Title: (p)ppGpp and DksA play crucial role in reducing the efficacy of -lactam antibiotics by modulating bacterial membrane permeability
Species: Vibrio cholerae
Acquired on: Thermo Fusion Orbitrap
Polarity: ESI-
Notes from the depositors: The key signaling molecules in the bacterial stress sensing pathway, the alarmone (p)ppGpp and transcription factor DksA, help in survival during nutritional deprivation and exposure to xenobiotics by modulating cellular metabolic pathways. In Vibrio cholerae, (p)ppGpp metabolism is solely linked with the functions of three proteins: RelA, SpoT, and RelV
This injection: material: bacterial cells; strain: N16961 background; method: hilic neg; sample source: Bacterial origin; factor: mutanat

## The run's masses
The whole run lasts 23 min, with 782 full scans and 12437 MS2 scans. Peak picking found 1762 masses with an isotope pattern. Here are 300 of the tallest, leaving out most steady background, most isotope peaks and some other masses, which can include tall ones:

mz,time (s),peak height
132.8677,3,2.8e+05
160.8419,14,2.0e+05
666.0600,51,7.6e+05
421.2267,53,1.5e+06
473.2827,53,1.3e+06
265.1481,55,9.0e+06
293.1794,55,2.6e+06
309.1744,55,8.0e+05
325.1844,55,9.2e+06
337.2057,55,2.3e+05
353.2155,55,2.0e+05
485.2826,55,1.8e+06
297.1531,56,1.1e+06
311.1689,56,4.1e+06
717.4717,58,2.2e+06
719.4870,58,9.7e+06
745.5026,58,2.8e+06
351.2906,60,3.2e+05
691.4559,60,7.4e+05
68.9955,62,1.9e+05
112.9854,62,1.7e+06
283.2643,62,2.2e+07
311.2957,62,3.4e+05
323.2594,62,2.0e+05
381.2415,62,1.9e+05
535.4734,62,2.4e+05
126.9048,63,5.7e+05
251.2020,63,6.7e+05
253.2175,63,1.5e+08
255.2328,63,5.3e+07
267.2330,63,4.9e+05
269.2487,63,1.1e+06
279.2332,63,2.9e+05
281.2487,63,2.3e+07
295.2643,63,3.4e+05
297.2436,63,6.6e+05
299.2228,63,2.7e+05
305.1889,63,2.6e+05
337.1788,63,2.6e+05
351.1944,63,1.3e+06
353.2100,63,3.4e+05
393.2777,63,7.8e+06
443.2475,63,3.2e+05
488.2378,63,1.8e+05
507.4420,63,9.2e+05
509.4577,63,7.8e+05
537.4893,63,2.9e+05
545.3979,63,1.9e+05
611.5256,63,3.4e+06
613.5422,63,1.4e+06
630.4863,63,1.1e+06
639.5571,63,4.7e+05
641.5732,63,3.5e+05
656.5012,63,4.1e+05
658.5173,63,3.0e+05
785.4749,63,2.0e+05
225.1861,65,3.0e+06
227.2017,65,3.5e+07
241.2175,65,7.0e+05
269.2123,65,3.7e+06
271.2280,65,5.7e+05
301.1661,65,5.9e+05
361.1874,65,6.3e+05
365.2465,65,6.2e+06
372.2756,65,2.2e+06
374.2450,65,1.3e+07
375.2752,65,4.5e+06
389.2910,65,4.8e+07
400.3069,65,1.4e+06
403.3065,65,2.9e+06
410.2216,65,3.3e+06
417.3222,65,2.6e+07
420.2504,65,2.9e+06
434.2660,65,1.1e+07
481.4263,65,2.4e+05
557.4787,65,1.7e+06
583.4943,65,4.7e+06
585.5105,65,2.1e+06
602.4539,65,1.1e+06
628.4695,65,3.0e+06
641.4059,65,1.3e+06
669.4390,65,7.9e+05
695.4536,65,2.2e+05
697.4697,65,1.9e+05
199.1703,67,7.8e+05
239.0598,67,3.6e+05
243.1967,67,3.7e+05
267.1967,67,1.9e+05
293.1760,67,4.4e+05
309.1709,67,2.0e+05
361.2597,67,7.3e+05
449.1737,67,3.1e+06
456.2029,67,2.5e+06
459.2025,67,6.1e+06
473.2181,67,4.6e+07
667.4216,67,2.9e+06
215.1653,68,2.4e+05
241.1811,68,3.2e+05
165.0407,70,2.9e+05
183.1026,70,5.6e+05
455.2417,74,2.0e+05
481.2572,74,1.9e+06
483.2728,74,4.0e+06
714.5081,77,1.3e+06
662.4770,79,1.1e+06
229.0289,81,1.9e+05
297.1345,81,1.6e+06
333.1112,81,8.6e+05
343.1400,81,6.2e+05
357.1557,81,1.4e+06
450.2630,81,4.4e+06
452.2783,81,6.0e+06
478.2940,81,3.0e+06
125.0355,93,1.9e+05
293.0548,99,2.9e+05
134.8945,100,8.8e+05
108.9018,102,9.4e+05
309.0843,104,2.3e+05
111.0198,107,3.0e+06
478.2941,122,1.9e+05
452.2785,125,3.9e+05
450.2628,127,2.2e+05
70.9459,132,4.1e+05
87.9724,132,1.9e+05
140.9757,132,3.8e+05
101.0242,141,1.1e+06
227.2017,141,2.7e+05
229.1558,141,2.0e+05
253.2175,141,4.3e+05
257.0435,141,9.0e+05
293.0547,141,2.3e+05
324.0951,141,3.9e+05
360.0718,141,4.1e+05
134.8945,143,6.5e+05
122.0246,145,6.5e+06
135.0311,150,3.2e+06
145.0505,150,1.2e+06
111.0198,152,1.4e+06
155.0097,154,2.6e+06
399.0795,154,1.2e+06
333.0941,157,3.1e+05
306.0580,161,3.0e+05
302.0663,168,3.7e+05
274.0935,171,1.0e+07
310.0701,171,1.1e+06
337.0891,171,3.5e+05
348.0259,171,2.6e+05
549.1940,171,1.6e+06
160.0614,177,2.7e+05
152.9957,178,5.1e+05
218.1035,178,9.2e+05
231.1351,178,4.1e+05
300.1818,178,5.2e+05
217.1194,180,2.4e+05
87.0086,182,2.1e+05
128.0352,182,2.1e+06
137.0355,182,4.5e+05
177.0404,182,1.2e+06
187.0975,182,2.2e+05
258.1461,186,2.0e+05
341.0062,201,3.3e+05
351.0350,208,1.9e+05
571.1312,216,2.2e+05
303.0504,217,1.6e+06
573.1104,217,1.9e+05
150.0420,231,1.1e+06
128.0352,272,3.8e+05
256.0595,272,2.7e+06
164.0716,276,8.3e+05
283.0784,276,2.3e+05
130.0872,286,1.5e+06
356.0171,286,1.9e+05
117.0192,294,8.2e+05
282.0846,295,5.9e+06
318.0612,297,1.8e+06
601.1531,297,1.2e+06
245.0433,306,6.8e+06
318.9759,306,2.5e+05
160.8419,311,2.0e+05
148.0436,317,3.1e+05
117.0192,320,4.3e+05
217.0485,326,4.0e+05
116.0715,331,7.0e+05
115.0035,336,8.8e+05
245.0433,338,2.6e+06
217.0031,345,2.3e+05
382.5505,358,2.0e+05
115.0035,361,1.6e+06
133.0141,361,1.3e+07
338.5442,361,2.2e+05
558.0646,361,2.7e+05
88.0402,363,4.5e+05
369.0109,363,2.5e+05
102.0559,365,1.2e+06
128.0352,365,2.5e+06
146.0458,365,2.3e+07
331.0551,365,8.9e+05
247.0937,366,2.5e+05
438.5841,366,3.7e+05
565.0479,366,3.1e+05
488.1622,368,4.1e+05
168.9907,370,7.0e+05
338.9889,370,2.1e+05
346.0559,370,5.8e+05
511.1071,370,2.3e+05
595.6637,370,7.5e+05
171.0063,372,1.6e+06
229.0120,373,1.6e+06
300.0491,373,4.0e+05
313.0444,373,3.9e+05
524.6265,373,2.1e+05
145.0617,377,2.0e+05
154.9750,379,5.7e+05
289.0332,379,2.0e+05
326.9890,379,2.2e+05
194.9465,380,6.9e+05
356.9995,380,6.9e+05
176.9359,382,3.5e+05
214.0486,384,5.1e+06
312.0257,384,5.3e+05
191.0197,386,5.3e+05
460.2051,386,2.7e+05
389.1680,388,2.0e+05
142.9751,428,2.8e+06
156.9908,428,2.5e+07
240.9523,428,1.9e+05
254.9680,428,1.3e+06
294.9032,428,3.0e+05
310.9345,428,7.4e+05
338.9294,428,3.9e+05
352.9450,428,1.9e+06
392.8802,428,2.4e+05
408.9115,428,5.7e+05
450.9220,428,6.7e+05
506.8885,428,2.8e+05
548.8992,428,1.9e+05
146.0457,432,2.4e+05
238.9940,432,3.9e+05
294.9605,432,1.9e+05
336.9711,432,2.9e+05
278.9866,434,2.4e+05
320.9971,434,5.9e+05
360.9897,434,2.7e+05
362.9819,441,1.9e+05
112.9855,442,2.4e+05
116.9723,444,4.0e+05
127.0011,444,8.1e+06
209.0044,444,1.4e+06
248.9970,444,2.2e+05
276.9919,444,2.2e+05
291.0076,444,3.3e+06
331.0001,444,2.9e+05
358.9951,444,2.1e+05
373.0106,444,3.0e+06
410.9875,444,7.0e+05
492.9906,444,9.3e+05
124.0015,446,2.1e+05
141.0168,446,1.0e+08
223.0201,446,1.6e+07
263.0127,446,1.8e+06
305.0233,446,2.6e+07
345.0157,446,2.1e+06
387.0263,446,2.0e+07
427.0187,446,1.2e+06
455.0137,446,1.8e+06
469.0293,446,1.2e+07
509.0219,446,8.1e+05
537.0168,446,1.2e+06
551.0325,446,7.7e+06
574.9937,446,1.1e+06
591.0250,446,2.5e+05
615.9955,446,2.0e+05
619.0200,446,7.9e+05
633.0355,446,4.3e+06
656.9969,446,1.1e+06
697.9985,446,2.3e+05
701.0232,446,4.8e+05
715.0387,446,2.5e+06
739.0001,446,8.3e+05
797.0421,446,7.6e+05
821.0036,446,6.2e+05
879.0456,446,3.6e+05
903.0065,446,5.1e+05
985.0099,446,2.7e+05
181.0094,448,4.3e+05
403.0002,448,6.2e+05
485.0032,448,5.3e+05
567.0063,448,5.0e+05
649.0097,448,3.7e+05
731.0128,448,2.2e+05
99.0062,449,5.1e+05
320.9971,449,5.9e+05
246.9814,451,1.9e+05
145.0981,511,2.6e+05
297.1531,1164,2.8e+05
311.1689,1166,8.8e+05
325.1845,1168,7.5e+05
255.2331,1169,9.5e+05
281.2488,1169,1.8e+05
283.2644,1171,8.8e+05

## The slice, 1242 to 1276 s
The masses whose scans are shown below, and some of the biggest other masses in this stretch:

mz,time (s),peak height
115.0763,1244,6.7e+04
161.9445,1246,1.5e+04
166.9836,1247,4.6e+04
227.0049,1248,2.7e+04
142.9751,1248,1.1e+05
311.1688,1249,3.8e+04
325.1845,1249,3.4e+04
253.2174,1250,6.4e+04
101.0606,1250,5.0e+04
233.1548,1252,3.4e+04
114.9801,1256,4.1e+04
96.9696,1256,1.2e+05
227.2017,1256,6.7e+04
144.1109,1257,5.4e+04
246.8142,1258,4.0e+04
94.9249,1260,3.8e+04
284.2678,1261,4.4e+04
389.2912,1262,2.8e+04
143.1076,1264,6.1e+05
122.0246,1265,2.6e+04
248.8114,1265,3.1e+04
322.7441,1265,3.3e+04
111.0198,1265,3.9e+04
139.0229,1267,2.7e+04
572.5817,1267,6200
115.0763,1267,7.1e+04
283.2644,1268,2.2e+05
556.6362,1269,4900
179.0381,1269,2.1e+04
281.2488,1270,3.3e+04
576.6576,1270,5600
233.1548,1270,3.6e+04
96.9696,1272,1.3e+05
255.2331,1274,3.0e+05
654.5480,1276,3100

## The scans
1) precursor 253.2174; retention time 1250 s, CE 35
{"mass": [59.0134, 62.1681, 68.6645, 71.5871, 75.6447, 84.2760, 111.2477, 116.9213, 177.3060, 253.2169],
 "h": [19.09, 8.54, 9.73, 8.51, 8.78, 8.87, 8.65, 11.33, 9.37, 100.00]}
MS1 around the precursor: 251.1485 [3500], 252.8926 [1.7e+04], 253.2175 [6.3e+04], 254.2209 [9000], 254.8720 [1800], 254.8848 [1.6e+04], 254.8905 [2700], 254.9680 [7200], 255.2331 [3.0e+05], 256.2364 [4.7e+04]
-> Ion formula C16H29O2-; adduct and structure open. This scan alone may not settle the call.

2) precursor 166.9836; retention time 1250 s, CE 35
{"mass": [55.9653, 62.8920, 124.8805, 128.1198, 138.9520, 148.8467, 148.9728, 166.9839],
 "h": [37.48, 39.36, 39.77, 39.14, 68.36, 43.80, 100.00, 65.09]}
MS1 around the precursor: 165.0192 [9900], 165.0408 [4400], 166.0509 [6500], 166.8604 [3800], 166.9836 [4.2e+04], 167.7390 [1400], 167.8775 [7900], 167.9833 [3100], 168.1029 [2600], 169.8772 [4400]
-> Likely inorganic or metal-containing ion. (p = 0.65)

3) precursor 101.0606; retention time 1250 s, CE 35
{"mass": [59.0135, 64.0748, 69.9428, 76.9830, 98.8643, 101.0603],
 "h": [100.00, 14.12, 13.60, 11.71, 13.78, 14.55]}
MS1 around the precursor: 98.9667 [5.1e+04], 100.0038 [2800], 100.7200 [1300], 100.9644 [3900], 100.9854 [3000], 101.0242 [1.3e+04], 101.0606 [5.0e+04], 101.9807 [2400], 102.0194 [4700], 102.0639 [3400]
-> Ion C5H9O2-, likely [M-H]- of C5H10O2; structure open. This scan alone may not settle the call. (p = 0.87).
Peak assignments:
- 59.0135 C2H3O2- (C3H6 lost)
- 101.0603 C5H9O2- precursor

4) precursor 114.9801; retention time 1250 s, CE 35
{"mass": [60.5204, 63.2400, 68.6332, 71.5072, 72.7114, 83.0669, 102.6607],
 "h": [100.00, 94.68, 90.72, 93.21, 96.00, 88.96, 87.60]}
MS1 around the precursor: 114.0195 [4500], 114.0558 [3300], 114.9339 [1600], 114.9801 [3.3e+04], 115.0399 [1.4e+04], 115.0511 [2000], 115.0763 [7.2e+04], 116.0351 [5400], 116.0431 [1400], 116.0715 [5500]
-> Ion formula probably CH4ClO4-. Another ion of the same compound would help confirm this. Some main peaks are unassigned, so the spectrum may be mixed. The spectrum may be mixed.

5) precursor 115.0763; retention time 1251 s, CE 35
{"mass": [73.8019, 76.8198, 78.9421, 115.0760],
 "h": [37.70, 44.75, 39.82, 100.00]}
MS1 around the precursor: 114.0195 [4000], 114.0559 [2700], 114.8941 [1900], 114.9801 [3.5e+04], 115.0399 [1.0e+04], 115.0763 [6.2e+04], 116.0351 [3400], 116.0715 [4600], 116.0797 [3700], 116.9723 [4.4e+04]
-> Ion formula probably C6H11O2-. This scan alone may not settle the call. Some main peaks are unassigned, so the spectrum may be mixed.

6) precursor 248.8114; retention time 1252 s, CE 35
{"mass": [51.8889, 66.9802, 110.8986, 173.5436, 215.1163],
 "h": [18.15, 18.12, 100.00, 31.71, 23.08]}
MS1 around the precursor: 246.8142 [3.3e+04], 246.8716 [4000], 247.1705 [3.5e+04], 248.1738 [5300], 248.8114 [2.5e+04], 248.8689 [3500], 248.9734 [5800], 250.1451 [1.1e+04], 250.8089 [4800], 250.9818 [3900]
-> Likely inorganic or metal-containing ion. This scan alone may not settle the call. (p = 0.78)

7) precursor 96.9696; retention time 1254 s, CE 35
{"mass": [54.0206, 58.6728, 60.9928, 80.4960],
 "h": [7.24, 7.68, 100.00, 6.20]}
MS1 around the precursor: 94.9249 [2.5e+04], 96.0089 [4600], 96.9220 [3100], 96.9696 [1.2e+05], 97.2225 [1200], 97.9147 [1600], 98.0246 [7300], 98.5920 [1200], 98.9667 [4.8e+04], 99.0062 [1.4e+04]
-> Ion formula probably CH2ClO3-. This scan alone may not settle the call. (p = 0.88).
Candidates, with the chance of each:
- Carbonic acid, O=C(O)O as [M+Cl]- 0.20
- chloromethanetriol, OC(O)(O)Cl as [M-H]- 0.09
- other 0.71
Peak assignments:
- 60.9928 CHO3- (HCl lost)

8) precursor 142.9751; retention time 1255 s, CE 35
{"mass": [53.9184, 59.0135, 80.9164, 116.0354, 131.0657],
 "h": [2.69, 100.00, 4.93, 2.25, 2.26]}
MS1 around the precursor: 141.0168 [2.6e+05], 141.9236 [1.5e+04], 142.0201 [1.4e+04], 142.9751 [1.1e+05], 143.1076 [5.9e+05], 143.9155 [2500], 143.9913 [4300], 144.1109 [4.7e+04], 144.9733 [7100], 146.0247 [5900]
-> Ion formula probably C2H4ClO5-. Another ion of the same compound would help confirm this. (p = 0.70) The spectrum may be mixed.

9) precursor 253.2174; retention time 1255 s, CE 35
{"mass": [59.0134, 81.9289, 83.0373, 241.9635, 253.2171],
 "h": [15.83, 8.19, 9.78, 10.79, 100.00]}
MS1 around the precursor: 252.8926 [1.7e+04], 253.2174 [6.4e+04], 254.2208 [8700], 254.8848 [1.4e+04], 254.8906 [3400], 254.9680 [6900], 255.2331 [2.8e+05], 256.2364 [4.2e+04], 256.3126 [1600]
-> Ion formula probably C16H29O2-.

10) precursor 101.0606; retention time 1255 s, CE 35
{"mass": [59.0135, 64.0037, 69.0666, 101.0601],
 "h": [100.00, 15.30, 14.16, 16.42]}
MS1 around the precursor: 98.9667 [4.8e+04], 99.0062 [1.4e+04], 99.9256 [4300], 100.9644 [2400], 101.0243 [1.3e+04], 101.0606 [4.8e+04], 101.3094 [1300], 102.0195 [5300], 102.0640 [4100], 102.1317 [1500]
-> Ion formula probably C5H9O2-. (p = 0.62).
Peak assignments:
- 59.0135 C2H3O2- (C3H6 lost)
- 101.0601 C5H9O2- precursor

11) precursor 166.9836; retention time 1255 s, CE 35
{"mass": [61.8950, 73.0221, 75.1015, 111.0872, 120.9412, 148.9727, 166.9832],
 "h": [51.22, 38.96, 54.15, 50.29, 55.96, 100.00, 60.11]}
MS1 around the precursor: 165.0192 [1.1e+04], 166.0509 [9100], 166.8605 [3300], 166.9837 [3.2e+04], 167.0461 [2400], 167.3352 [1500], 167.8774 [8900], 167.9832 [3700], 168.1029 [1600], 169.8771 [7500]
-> Likely inorganic or metal-containing ion. This scan alone may not settle the call. (p = 0.78)

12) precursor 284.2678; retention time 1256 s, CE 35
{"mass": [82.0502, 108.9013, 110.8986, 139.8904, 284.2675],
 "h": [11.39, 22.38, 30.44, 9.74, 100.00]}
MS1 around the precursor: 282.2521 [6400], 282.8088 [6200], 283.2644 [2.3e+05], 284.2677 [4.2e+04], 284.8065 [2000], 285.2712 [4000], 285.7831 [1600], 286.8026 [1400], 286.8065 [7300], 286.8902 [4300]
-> Ion formula probably C18H35O2-. The selected precursor is its M+1 isotope peak.

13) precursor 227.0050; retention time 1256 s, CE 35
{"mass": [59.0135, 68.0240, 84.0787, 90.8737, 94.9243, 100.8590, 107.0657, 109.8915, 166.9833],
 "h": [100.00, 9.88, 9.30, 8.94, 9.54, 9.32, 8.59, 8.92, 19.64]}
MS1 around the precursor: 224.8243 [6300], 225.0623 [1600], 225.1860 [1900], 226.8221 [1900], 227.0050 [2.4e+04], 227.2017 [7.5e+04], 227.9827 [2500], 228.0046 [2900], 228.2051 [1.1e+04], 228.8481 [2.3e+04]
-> Formula candidates: C6H11O5S2- 0.33. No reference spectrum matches. The spectrum may be mixed.

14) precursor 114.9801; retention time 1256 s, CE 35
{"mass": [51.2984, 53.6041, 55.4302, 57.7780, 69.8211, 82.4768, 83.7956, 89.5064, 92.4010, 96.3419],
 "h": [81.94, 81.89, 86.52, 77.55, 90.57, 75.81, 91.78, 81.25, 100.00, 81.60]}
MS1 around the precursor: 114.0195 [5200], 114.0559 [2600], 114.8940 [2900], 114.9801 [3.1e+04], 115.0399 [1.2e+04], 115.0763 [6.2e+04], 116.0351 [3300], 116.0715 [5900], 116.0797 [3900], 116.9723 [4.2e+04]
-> Ion formula probably CH4ClO4-. Another ion of the same compound would help confirm this. Some main peaks are unassigned, so the spectrum may be mixed. The spectrum may be mixed.

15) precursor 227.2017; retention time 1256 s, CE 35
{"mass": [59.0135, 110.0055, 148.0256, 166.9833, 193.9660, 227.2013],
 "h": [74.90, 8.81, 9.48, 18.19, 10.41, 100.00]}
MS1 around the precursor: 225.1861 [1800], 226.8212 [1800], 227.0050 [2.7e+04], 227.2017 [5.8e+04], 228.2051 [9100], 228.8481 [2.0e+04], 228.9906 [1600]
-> Ion C14H27O2-, likely [M-H]- of C14H28O2; structure open. (p = 0.83).
Candidates for C14H28O2 [M-H]-, with the chance of each:
- Dodecyl acetate, CCCCCCCCCCCCOC(C)=O 0.25
- other 0.75
Peak assignments:
- 59.0135 C2H3O2-
- 227.2013 C14H27O2- precursor

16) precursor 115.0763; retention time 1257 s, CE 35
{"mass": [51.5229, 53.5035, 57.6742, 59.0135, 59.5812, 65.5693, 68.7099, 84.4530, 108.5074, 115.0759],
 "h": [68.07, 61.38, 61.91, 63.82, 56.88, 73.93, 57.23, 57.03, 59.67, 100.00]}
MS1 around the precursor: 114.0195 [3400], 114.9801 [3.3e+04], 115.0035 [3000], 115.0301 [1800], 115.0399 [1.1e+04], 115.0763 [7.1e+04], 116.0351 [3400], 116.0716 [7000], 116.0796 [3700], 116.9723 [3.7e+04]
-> Ion formula probably C6H11O2-. This scan alone may not settle the call. Some main peaks are unassigned, so the spectrum may be mixed.

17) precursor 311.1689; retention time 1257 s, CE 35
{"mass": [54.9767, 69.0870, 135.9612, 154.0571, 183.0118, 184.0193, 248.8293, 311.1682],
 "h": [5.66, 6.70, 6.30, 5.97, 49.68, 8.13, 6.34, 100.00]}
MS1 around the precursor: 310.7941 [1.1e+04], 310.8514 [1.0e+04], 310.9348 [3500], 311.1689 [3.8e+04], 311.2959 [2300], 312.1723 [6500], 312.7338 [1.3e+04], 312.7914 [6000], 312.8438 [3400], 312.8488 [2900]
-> Ion formula probably C17H27O3S-. (p = 0.55).
Candidates for C17H28O3S [M-H]-, with the chance of each:
- 4-undecan-3-ylbenzenesulfonic acid, CCCCCCCCC(CC)c1ccc(S(=O)(=O)O)cc1 0.16
- C11-LAS, CCCCCCC(CCCC)c1ccc(S(=O)(=O)O)cc1 0.06
- 4-undecylbenzenesulfonic acid, CCCCCCCCCCCc1ccc(S(=O)(=O)O)cc1 0.05
- 4-undecan-2-ylbenzenesulfonic acid, CCCCCCCCCC(C)c1ccc(S(=O)(=O)O)cc1 0.04
- other 0.69
Peak assignments:
- 183.0118 C8H7O3S-
- 184.0193 C8H8O3S-•
- 311.1682 C17H27O3S- precursor

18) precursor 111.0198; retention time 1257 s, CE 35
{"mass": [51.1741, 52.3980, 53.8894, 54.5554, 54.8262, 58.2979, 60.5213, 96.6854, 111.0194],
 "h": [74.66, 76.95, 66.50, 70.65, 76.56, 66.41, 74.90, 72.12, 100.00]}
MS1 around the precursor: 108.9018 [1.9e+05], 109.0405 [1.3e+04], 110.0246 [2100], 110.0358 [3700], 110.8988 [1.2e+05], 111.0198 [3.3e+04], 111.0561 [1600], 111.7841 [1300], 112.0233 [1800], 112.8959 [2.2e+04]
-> Ion formula C4H3N2O2-; adduct and structure open. This scan alone may not settle the call. Some main peaks are unassigned, so the spectrum may be mixed. The spectrum may be mixed.

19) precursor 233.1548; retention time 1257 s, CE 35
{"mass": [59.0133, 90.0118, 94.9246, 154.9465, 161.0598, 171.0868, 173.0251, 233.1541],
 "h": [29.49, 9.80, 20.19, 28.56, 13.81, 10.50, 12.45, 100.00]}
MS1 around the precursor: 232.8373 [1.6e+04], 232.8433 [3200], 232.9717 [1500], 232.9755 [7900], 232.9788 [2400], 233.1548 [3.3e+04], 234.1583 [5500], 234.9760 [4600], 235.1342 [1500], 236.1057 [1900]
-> Ion formula probably C15H21O2-.

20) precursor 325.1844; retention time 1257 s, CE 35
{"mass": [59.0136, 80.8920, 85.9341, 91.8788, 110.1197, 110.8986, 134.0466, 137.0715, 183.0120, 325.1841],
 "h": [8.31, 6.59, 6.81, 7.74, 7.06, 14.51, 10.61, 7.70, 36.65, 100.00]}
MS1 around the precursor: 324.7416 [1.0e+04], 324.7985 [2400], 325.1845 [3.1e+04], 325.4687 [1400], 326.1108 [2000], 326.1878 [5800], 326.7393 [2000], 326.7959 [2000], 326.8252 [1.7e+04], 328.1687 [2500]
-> Ion formula probably C18H29O3S-. This scan alone may not settle the call.

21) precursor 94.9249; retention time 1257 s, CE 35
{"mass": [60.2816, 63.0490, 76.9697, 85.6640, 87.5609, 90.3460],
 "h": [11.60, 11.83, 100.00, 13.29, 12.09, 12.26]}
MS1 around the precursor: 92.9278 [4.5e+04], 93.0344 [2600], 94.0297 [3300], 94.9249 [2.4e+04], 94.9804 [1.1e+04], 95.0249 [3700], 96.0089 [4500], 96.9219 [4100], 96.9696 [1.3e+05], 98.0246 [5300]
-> Likely inorganic or metal-containing ion. (p = 0.80)

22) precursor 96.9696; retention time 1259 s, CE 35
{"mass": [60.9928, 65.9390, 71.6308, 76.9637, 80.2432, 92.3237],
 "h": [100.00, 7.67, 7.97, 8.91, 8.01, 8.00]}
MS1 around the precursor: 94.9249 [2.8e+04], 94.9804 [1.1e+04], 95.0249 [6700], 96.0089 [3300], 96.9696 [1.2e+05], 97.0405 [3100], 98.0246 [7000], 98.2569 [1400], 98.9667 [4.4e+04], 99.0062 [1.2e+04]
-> Ion formula probably CH2ClO3-. This scan alone may not settle the call. (p = 0.88).
Candidates, with the chance of each:
- Carbonic acid, O=C(O)O as [M+Cl]- 0.20
- chloromethanetriol, OC(O)(O)Cl as [M-H]- 0.09
- other 0.71
Peak assignments:
- 60.9928 CHO3- (HCl lost)

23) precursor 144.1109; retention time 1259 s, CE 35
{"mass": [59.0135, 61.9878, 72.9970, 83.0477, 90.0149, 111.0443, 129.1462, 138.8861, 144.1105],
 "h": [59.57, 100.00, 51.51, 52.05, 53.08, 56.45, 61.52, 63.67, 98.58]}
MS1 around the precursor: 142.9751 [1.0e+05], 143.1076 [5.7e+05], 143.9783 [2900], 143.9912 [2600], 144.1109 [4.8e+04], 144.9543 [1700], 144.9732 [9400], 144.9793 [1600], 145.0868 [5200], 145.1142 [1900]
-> Ion formula probably C8H15O2-. The selected precursor is its M+1 isotope peak.

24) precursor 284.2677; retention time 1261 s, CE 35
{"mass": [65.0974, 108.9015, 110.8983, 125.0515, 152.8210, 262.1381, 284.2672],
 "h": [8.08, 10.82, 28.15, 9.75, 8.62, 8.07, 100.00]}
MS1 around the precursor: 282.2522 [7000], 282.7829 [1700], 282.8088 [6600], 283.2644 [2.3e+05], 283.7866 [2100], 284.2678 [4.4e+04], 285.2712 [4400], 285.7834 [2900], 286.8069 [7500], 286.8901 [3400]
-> Ion formula probably C18H35O2-. The selected precursor is its M+1 isotope peak.

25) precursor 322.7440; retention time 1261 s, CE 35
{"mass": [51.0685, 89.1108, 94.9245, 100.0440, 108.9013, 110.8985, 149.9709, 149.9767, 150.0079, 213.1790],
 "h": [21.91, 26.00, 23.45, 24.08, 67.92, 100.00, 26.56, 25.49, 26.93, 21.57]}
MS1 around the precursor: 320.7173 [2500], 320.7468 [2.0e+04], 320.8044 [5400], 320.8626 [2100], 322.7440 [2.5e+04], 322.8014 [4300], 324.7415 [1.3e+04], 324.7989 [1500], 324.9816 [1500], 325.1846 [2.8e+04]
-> Likely inorganic or metal-containing ion. (p = 0.80)

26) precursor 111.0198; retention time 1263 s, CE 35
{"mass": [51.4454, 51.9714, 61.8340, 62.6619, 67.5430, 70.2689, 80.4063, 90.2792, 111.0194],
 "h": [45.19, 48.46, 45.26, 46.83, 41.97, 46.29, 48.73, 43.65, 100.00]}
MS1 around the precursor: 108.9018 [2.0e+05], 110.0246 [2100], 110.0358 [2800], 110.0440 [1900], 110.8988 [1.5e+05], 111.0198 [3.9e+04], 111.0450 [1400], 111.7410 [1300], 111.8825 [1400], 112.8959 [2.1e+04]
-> Ion formula C4H3N2O2-; adduct and structure open. This scan alone may not settle the call. Some main peaks are unassigned, so the spectrum may be mixed. The spectrum may be mixed.

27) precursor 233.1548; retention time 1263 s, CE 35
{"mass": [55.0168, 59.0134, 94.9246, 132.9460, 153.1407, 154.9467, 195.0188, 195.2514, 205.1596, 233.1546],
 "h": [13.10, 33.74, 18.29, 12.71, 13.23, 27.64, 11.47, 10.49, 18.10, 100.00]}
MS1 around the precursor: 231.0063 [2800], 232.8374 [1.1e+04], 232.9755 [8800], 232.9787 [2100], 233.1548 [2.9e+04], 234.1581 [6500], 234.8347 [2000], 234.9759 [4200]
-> Ion formula probably C15H21O2-.

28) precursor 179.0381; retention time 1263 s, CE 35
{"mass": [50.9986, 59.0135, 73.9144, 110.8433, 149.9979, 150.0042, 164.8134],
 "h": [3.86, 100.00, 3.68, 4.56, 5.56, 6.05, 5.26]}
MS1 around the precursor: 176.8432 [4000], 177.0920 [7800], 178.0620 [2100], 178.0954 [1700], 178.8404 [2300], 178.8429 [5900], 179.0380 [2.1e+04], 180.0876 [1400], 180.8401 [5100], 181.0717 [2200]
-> Ion C6H11O4S-, likely [M-H]- of C6H12O4S; structure open. This scan alone may not settle the call. (p = 0.84).
Peak assignments:
- 59.0135 C2H3O2-

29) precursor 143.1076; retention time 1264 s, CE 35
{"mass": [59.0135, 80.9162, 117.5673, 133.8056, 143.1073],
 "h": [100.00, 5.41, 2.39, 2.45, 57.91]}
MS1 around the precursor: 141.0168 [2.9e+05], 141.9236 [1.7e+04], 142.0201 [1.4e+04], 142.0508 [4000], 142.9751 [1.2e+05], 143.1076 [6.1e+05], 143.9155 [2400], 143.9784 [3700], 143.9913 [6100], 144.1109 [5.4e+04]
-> Ion C8H15O2-, likely [M-H]- of C8H16O2; structure open. (p = 0.85).
Candidates for C8H16O2 [M-H]-, with the chance of each:
- octanoate, CCCCCCCC(=O)O 0.27
- Hexyl acetate, CCCCCCOC(C)=O 0.06
- other 0.67
Peak assignments:
- 59.0135 C2H3O2- (C6H12 lost)
- 143.1073 C8H15O2- precursor

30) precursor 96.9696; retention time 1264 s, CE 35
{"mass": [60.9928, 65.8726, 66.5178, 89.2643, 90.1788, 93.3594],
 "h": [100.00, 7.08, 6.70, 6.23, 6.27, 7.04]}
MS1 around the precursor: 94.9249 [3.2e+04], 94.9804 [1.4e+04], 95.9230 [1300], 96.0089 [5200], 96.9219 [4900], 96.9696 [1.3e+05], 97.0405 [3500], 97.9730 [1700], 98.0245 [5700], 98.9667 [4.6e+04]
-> Ion formula probably CH2ClO3-. This scan alone may not settle the call. (p = 0.88).
Candidates, with the chance of each:
- Carbonic acid, O=C(O)O as [M+Cl]- 0.20
- chloromethanetriol, OC(O)(O)Cl as [M-H]- 0.04
- other 0.76
Peak assignments:
- 60.9928 CHO3- (HCl lost)

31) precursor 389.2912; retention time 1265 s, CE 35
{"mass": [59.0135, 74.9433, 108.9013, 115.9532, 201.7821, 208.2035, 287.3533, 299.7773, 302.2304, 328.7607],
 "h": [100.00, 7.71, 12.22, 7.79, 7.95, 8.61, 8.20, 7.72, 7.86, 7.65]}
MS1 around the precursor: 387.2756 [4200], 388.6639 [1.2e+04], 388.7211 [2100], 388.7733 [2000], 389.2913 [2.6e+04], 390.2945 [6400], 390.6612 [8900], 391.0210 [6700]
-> Ion formula C21H41O6-; adduct and structure open. This scan alone may not settle the call. (p = 0.95).
Peak assignments:
- 59.0135 C2H3O2-

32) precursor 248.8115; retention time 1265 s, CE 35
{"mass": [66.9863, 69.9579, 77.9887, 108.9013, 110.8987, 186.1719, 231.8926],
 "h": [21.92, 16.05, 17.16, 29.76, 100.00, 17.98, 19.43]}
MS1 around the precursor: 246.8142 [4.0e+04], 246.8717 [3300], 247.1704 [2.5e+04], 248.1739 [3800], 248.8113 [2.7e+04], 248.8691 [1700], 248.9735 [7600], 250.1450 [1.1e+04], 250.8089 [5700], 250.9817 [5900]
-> Likely inorganic or metal-containing ion. (p = 0.65)

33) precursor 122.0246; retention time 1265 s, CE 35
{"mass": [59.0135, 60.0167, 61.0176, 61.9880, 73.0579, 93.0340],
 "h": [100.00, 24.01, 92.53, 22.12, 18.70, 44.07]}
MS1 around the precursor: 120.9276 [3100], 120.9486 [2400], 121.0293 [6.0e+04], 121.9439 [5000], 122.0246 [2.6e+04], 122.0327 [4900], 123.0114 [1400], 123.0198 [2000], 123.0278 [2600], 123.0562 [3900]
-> Ion formula probably C6H4NO2-. This scan alone may not settle the call.

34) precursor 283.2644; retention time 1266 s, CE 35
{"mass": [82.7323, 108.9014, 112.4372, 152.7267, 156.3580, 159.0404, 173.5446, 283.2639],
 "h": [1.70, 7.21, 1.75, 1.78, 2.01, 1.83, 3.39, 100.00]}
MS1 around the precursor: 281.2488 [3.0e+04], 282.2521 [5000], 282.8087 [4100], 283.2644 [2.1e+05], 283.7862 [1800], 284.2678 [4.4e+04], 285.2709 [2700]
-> Ion formula probably C18H35O2-. This scan alone may not settle the call.

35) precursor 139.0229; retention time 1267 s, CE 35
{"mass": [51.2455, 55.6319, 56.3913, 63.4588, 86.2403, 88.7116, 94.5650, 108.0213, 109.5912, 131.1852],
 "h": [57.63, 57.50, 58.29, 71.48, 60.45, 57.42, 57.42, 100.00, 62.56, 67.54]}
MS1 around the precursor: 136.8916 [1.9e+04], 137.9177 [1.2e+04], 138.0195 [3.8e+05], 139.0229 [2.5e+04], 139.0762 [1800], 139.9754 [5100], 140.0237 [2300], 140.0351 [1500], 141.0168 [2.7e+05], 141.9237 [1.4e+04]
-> Ion formula C6H4NO3-; adduct and structure open. The selected precursor is its M+1 isotope peak.

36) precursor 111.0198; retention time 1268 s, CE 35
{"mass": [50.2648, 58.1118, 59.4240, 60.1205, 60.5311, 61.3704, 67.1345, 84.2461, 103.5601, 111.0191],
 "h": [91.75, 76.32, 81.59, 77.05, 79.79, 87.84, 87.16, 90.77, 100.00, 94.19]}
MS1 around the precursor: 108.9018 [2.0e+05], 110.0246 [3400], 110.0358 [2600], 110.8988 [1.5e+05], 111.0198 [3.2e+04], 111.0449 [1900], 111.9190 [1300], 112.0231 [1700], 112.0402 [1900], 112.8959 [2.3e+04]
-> Ion formula C4H3N2O2-; adduct and structure open. This scan alone may not settle the call. Some main peaks are unassigned, so the spectrum may be mixed. The spectrum may be mixed.

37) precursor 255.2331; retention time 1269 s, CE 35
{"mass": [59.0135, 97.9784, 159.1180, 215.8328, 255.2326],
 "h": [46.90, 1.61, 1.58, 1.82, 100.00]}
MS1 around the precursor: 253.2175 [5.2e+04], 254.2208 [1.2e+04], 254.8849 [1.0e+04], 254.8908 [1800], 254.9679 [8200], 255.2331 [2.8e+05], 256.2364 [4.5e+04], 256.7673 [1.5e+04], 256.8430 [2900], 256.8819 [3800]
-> Ion C16H31O2-, likely [M-H]- of C16H32O2; structure open. (p = 0.70).
Candidates for C16H32O2 [M-H]-, with the chance of each:
- tetradecan-2-yl acetate, CCCCCCCCCCCCC(C)OC(C)=O 0.06
- Tetradecyl acetate, CCCCCCCCCCCCCCOC(C)=O 0.05
- tetradecan-6-yl acetate, CCCCCCCCC(CCCCC)OC(C)=O 0.05
- tetradecan-7-yl acetate, CCCCCCCC(CCCCCC)OC(C)=O 0.04
- other 0.80
Peak assignments:
- 59.0135 C2H3O2-
- 255.2326 C16H31O2- precursor

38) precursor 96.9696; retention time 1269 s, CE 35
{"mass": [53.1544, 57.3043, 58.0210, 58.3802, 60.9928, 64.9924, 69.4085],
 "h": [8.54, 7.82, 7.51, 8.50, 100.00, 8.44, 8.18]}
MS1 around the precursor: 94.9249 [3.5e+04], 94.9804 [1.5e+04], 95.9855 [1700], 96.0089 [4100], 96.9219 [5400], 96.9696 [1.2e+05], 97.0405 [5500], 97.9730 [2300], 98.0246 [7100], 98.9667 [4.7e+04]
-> Ion formula probably CH2ClO3-. This scan alone may not settle the call. (p = 0.88).
Candidates, with the chance of each:
- Carbonic acid, O=C(O)O as [M+Cl]- 0.20
- chloromethanetriol, OC(O)(O)Cl as [M-H]- 0.04
- other 0.76
Peak assignments:
- 60.9928 CHO3- (HCl lost)

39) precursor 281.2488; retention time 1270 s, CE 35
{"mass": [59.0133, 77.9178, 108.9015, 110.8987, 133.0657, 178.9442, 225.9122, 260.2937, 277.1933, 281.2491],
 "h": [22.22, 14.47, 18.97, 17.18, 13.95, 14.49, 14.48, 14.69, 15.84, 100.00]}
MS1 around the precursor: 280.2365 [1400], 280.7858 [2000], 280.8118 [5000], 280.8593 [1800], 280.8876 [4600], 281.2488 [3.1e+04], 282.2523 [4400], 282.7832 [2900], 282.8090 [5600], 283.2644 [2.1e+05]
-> Ion formula probably C18H33O2-. This scan alone may not settle the call.

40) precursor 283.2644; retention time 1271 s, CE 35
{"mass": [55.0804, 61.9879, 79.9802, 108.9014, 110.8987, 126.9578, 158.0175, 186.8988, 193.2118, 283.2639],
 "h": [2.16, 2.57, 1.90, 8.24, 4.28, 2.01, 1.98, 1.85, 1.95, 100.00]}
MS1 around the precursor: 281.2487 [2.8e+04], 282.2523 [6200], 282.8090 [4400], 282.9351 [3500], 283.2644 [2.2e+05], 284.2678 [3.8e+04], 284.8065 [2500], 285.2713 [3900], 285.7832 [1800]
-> Ion formula probably C18H35O2-.

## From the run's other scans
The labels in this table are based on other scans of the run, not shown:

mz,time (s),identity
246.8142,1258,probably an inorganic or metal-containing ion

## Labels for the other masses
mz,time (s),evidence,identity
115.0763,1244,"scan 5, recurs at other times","tentatively C6H11O2- (the spectrum may be mixed) (perhaps background, or a peak's tail)"
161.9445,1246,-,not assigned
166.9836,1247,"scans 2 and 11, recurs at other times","probably an inorganic or metal-containing ion (perhaps background, or a peak's tail)"
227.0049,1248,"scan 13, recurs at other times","not assigned (perhaps background, or a peak's tail)"
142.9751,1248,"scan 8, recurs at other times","tentatively C2H4ClO5- (the spectrum may be mixed) (perhaps background, or a peak's tail)"
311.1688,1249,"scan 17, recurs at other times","tentatively C17H27O3S- (perhaps background, or a peak's tail)"
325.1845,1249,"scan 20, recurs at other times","tentatively C18H29O3S- (perhaps background, or a peak's tail)"
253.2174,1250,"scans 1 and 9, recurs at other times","probably C16H29O2- (perhaps background, or a peak's tail)"
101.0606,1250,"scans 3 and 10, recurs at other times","probably C5H10O2 [M-H]- (perhaps background, or a peak's tail)"
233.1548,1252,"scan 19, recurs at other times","tentatively C15H21O2- (perhaps background, or a peak's tail)"
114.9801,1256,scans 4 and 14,tentatively CH4ClO4- (the spectrum may be mixed)
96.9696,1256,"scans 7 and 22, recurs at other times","tentatively CH2ClO3- (perhaps background, or a peak's tail)"
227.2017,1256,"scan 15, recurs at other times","probably C14H28O2 [M-H]- (perhaps background, or a peak's tail)"
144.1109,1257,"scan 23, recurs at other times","perhaps an isotope peak of C8H15O2- (perhaps background, or a peak's tail)"
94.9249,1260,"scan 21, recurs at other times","probably an inorganic or metal-containing ion (perhaps background, or a peak's tail)"
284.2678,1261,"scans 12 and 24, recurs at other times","perhaps an isotope peak of C18H35O2- (perhaps background, or a peak's tail)"
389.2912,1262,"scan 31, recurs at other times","probably C21H41O6- (perhaps background, or a peak's tail)"
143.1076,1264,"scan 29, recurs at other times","probably C8H16O2 [M-H]- (perhaps background, or a peak's tail)"
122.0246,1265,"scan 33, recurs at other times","tentatively C6H4NO2- (perhaps background, or a peak's tail)"
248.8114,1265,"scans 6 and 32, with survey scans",probably an isotope peak of 246.8142
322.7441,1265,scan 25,probably an inorganic or metal-containing ion
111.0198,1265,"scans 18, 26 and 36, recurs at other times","probably C4H3N2O2- (the spectrum may be mixed) (perhaps background, or a peak's tail)"
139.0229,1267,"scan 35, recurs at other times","perhaps an isotope peak of C6H4NO3- (perhaps background, or a peak's tail)"
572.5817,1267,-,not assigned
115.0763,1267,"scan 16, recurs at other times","tentatively C6H11O2- (the spectrum may be mixed) (perhaps background, or a peak's tail)"
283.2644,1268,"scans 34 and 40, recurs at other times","tentatively C18H35O2- (perhaps background, or a peak's tail)"
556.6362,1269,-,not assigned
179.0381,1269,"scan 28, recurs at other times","probably C6H12O4S [M-H]- (perhaps background, or a peak's tail)"
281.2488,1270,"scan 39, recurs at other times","tentatively C18H33O2- (perhaps background, or a peak's tail)"
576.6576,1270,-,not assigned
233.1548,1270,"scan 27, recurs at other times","tentatively C15H21O2- (perhaps background, or a peak's tail)"
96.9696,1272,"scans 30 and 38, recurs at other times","tentatively CH2ClO3- (perhaps background, or a peak's tail)"
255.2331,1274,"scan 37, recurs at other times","probably C16H32O2 [M-H]- (perhaps background, or a peak's tail)"
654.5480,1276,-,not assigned